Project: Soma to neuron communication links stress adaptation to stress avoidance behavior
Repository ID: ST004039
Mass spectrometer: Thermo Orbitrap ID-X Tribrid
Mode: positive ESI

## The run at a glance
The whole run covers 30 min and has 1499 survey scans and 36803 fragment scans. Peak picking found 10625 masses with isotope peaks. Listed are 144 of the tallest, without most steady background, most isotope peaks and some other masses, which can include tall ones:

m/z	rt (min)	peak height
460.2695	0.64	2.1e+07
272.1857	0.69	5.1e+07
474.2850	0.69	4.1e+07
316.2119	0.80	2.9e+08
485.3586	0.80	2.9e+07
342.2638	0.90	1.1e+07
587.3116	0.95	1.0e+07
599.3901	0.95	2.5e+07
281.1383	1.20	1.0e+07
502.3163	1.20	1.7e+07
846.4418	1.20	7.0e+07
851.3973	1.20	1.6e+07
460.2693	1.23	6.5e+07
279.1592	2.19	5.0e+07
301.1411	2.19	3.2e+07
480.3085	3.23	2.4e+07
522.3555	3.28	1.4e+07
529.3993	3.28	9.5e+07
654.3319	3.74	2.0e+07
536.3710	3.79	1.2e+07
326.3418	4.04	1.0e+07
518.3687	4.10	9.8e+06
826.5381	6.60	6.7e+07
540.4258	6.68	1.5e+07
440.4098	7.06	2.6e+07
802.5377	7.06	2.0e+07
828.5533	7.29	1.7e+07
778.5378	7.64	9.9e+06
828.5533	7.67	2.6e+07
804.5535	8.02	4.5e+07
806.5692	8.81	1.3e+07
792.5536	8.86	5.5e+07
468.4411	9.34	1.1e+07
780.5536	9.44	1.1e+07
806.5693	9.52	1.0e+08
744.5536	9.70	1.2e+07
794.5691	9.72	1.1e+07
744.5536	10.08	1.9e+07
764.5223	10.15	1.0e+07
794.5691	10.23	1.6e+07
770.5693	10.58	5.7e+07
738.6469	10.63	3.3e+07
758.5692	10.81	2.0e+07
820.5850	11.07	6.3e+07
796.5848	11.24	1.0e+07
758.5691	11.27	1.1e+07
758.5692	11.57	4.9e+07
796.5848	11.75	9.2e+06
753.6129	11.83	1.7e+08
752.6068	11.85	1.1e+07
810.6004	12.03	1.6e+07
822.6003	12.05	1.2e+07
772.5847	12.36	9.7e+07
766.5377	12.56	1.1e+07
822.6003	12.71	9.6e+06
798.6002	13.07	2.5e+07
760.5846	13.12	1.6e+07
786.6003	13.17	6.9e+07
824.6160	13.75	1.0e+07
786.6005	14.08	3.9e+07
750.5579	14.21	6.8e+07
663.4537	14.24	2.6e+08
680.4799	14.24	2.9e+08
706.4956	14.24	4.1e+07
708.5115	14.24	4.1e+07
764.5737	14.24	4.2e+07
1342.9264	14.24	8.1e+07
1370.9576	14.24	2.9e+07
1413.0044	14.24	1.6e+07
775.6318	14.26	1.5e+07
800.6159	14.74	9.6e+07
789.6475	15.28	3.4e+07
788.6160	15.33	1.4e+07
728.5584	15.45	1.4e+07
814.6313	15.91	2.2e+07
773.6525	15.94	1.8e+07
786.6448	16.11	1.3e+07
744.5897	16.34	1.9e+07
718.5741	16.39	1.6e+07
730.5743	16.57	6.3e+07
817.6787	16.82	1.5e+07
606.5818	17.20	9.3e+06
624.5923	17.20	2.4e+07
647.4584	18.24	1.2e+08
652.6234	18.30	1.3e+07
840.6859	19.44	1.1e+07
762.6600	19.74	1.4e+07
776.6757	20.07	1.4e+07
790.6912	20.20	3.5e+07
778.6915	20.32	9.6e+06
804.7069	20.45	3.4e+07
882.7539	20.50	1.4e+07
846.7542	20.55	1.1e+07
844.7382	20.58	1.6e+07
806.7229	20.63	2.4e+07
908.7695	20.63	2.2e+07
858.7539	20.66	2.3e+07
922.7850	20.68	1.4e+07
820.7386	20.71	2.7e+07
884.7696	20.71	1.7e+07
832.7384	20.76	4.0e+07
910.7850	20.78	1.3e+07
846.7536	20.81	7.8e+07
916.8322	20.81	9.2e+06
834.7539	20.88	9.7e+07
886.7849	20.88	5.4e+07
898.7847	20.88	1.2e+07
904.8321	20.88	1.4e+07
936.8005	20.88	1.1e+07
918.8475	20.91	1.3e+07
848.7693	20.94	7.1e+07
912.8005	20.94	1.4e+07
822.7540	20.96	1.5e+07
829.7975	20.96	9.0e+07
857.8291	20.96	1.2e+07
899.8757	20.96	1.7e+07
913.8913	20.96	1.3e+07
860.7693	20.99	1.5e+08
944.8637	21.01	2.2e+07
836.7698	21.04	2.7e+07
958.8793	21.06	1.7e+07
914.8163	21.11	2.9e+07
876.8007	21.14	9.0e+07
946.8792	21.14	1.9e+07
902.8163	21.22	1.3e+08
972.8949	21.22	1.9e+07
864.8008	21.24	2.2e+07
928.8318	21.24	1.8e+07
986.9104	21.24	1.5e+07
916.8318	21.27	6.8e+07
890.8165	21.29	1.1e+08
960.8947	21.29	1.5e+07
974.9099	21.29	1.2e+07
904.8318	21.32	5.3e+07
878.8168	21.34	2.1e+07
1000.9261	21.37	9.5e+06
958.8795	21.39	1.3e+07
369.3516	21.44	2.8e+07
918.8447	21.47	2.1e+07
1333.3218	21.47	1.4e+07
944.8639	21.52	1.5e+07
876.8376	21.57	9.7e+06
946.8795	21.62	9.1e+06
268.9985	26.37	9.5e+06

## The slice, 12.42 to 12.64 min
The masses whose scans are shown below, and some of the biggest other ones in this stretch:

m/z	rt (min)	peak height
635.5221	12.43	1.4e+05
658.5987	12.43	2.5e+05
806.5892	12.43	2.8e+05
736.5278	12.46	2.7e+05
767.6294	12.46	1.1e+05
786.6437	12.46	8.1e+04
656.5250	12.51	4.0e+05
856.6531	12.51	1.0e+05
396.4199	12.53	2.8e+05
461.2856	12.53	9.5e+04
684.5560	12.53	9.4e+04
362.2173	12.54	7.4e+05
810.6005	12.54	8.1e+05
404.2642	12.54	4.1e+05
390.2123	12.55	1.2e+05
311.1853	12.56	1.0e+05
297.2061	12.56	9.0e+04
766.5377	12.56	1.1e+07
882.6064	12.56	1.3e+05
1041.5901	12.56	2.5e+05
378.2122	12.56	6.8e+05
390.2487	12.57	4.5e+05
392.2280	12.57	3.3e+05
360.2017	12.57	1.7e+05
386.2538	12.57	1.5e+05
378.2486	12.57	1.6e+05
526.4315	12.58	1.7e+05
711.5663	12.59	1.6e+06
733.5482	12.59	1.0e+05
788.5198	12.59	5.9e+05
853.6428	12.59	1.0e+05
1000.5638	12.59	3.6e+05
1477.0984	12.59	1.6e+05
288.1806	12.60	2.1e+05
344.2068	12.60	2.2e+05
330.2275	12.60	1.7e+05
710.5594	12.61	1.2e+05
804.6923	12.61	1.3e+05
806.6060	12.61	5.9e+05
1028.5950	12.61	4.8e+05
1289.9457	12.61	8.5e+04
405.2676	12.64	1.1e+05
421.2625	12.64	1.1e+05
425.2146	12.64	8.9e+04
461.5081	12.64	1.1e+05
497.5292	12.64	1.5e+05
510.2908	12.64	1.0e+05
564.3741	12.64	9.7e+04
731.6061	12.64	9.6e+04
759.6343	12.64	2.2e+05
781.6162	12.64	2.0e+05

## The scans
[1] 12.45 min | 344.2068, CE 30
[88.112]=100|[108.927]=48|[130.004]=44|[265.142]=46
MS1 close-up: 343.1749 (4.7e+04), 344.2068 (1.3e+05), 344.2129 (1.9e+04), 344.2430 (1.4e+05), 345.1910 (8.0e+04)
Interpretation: Tentative composition C17H30NO6+. This ion alone may not settle the call. The spectrum may be mixed.
Annotated peaks: 88.112 C5H14N+; 265.142 C15H21O4+

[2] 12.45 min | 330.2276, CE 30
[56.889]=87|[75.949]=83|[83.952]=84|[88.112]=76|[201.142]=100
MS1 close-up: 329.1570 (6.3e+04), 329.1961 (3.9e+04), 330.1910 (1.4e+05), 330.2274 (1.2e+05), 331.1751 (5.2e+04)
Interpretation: Tentative composition C17H32NO5+. This scan alone may not settle the call. Some main peaks are unassigned, so the spectrum may be mixed. The spectrum may be mixed.

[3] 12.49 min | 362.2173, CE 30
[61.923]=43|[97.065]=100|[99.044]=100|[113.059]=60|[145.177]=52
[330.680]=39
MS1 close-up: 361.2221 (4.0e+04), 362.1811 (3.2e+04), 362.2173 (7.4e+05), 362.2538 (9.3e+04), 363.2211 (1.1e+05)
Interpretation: Tentative composition C17H32NO7+.
Annotated peaks: 97.065 C6H9O+; 99.044 C5H7O2+; 113.059 C6H9O2+
Possible structures for C17H28O7 [M+NH4]+ (probability): [6-oxo-6-(2-prop-2-enoyloxyethoxy)hexyl] 6-hydroxyhexanoate, C=CC(=O)OCCOC(=O)CCCCCOC(=O)CCCCCO: 22%; not listed: 78%

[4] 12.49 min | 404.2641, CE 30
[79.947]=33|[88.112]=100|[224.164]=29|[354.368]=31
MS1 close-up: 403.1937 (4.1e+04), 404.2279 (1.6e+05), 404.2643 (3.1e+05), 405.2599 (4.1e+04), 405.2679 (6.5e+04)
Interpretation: Tentative composition C20H38NO7+. This ion alone may not settle the call.
Annotated peaks: 88.112 C5H14N+; 224.164 C13H22NO2+

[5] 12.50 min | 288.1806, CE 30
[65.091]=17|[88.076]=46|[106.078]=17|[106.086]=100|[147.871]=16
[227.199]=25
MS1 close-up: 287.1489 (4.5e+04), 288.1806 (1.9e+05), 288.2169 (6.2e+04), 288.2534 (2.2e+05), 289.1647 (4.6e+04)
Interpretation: Composition C14H26NO5+; not identified further. This scan alone may not settle the call. The spectrum may be mixed.
Annotated peaks: 88.076 C4H10NO+; 106.078 C8H10+•; 106.086 C4H12NO2+

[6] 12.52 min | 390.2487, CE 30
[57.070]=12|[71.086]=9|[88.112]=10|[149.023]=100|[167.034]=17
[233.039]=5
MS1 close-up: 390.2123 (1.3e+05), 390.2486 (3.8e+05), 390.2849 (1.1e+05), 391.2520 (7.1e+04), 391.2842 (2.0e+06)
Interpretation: Tentative composition C19H36NO7+. This ion alone may not settle the call.
Annotated peaks: 57.070 C4H9+; 71.086 C5H11+; 88.112 C5H14N+; 149.023 C8H5O3+; 167.034 C8H7O4+

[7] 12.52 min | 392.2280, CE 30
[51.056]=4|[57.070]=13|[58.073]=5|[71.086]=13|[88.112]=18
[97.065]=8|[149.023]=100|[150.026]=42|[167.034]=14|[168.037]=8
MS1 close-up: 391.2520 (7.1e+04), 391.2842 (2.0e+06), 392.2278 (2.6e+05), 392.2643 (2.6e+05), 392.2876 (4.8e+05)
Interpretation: Tentative composition C18H34NO8+. The call may need more than this one scan. The spectrum may be mixed.
Annotated peaks: 57.070 C4H9+; 71.086 C5H11+; 97.065 C6H9O+; 149.023 C8H5O3+; 167.034 C8H7O4+

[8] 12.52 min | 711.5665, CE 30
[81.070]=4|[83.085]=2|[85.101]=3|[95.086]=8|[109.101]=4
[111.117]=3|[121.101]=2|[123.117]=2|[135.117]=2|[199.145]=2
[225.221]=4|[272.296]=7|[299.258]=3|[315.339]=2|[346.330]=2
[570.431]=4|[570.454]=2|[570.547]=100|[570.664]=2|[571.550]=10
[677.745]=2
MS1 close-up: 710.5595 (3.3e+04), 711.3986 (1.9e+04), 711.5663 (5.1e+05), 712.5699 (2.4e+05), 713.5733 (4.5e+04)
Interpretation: Mass differences fit C2H8NO4P to 570.547. Fragments with one fitting formula: 95.086 C7H11+. No confident formula. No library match.

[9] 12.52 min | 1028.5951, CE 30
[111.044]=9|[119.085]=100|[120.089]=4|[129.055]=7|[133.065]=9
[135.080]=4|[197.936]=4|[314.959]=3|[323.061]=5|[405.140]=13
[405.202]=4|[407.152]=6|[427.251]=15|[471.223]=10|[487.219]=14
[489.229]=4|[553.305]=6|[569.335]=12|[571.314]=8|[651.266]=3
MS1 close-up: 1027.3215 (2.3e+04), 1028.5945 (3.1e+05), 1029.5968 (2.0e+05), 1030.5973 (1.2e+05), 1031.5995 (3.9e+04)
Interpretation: Fragments with one fitting formula: 129.055 C6H9O3+, 119.085 C9H11+, 111.044 C6H7O2+. No confident formula. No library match.

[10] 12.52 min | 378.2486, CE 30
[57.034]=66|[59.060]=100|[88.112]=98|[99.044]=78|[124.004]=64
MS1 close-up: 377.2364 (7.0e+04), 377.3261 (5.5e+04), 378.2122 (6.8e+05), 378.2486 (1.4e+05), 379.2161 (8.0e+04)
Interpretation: Composition C18H36NO7+; not identified further. This scan alone may not settle the call. The spectrum may be mixed.
Annotated peaks: 57.034 C3H5O+; 88.112 C5H14N+; 99.044 C5H7O2+

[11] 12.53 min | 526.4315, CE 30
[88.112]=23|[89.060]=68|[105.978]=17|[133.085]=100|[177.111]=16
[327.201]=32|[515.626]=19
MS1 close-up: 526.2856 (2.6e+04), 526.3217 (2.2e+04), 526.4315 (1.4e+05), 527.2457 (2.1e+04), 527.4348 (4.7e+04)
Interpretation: Composition C27H60NO8+; not identified further. Likely class: Organooxygen compounds.
Annotated peaks: 327.201 C14H31O8+

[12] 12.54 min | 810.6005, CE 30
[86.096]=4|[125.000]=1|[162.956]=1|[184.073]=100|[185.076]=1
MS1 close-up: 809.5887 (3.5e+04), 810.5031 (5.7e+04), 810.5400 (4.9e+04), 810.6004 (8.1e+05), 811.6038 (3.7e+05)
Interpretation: Level 3: PC 38:4 | C46H84NO8P | [M+H]+. Sum composition; the individual chains are not resolved.
Annotated peaks: 184.073 C5H15NO4P+

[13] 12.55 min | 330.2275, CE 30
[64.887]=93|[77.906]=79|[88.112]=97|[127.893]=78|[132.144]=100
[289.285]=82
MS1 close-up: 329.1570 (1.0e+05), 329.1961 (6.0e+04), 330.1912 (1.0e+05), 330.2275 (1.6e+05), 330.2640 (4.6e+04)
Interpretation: Tentative composition C17H32NO5+. Some main peaks are unassigned, so the spectrum may be mixed. The spectrum may be mixed.

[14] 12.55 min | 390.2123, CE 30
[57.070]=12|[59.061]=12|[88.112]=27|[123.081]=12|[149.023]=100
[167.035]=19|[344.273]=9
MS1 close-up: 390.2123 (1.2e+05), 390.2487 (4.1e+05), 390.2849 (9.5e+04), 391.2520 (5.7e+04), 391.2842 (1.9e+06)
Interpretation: Fragments with one fitting formula: 88.112 C5H14N+, 59.061 C2H7N2+, 57.070 C4H9+. No confident formula. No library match. The spectrum may be mixed.

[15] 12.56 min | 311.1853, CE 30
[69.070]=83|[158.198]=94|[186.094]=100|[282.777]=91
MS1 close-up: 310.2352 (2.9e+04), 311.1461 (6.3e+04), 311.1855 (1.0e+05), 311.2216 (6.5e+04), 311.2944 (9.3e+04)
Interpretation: Tentative composition C17H27O5+. This ion alone may not settle the call. Some main peaks are unassigned, so the spectrum may be mixed. The spectrum may be mixed.

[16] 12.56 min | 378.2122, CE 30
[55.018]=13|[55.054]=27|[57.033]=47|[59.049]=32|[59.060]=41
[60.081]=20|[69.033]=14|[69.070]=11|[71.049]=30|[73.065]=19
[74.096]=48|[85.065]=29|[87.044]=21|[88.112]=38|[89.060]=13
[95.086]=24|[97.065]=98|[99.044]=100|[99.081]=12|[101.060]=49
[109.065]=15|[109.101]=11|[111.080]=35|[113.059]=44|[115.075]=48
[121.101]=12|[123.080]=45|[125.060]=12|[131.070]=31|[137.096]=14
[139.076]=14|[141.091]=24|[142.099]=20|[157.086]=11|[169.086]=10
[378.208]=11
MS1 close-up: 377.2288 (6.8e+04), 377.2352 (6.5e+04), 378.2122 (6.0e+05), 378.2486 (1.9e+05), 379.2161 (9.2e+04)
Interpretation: Tentative composition C17H32NO8+.
Annotated peaks: 55.018 C3H3O+; 55.054 C4H7+; 57.033 C3H5O+; 59.049 C3H7O+; 69.033 C4H5O+; 69.070 C5H9+; 71.049 C4H7O+; 73.065 C4H9O+; 85.065 C5H9O+; 87.044 C4H7O2+; 89.060 C4H9O2+; 95.086 C7H11+; 97.065 C6H9O+; 99.044 C5H7O2+; 99.081 C6H11O+; 101.060 C5H9O2+; 109.065 C7H9O+; 109.101 C8H13+; 111.080 C7H11O+; 113.059 C6H9O2+; 115.075 C6H11O2+; 121.101 C9H13+; 123.080 C8H11O+; 125.060 C7H9O2+; 131.070 C6H11O3+; 137.096 C9H13O+; 139.076 C8H11O2+; 141.091 C8H13O2+; 157.086 C8H13O3+; 169.086 C9H13O3+; 378.208 precursor

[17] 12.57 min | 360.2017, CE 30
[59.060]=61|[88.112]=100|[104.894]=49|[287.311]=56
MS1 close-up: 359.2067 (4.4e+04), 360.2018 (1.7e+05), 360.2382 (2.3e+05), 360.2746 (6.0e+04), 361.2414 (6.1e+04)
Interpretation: Tentative composition C17H30NO7+. This ion alone may not settle the call. Some main peaks are unassigned, so the spectrum may be mixed. The spectrum may be mixed.

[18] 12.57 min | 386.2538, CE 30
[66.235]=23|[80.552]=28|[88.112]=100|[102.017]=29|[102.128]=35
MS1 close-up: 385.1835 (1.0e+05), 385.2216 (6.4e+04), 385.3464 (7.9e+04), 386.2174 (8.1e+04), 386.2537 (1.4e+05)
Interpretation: Tentative composition C20H36NO6+. This scan alone may not settle the call. The spectrum may be mixed.
Annotated peaks: 88.112 C5H14N+; 102.128 C6H16N+

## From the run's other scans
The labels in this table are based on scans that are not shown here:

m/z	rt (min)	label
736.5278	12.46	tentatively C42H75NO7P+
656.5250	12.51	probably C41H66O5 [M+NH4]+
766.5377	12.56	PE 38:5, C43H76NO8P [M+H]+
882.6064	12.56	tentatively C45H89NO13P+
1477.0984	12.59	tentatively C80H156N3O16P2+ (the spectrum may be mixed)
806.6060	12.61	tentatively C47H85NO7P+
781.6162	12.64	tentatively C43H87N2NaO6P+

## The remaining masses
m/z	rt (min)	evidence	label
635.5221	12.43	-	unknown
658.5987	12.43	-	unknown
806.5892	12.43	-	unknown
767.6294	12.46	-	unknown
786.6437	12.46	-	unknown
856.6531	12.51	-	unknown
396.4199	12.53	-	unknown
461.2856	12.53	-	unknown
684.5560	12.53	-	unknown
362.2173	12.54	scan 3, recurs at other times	tentatively C17H32NO7+ (perhaps background, or a peak's tail)
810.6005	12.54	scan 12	PC 38:4, C46H84NO8P [M+H]+
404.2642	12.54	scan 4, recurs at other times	tentatively C20H38NO7+ (perhaps background, or a peak's tail)
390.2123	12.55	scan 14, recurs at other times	unknown (perhaps background, or a peak's tail)
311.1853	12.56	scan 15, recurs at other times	tentatively C17H27O5+ (the spectrum may be mixed) (perhaps background, or a peak's tail)
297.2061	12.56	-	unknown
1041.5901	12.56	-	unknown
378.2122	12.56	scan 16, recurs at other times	tentatively C17H32NO8+ (perhaps background, or a peak's tail)
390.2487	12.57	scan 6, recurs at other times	tentatively C19H36NO7+ (perhaps background, or a peak's tail)
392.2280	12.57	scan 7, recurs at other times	tentatively C18H34NO8+ (the spectrum may be mixed) (perhaps background, or a peak's tail)
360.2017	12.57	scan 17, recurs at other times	tentatively C17H30NO7+ (the spectrum may be mixed) (perhaps background, or a peak's tail)
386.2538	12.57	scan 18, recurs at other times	tentatively C20H36NO6+ (the spectrum may be mixed) (perhaps background, or a peak's tail)
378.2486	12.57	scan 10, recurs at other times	probably C18H36NO7+ (the spectrum may be mixed) (perhaps background, or a peak's tail)
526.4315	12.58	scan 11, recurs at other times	C27H60NO8+ (perhaps background, or a peak's tail)
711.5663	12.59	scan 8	unknown
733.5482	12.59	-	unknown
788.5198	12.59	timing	probably [M+Na]+ of the molecule that gives 766.5377 (PE 38:5)
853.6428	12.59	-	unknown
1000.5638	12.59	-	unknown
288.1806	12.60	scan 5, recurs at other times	probably C14H26NO5+ (the spectrum may be mixed) (perhaps background, or a peak's tail)
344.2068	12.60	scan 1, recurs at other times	tentatively C17H30NO6+ (the spectrum may be mixed) (perhaps background, or a peak's tail)
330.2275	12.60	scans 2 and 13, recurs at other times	tentatively C17H32NO5+ (the spectrum may be mixed) (perhaps background, or a peak's tail)
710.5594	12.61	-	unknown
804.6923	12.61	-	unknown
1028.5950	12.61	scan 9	unknown
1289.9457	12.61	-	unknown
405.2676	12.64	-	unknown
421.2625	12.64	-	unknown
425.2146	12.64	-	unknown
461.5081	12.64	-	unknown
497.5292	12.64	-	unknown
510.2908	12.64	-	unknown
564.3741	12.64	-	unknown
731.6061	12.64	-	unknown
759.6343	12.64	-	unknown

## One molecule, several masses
- At 12.56 min, 2 masses probably come from one molecule, PE 38:5 (C43H76NO8P): 766.5377 [M+H]+ and 788.5198 [M+Na]+.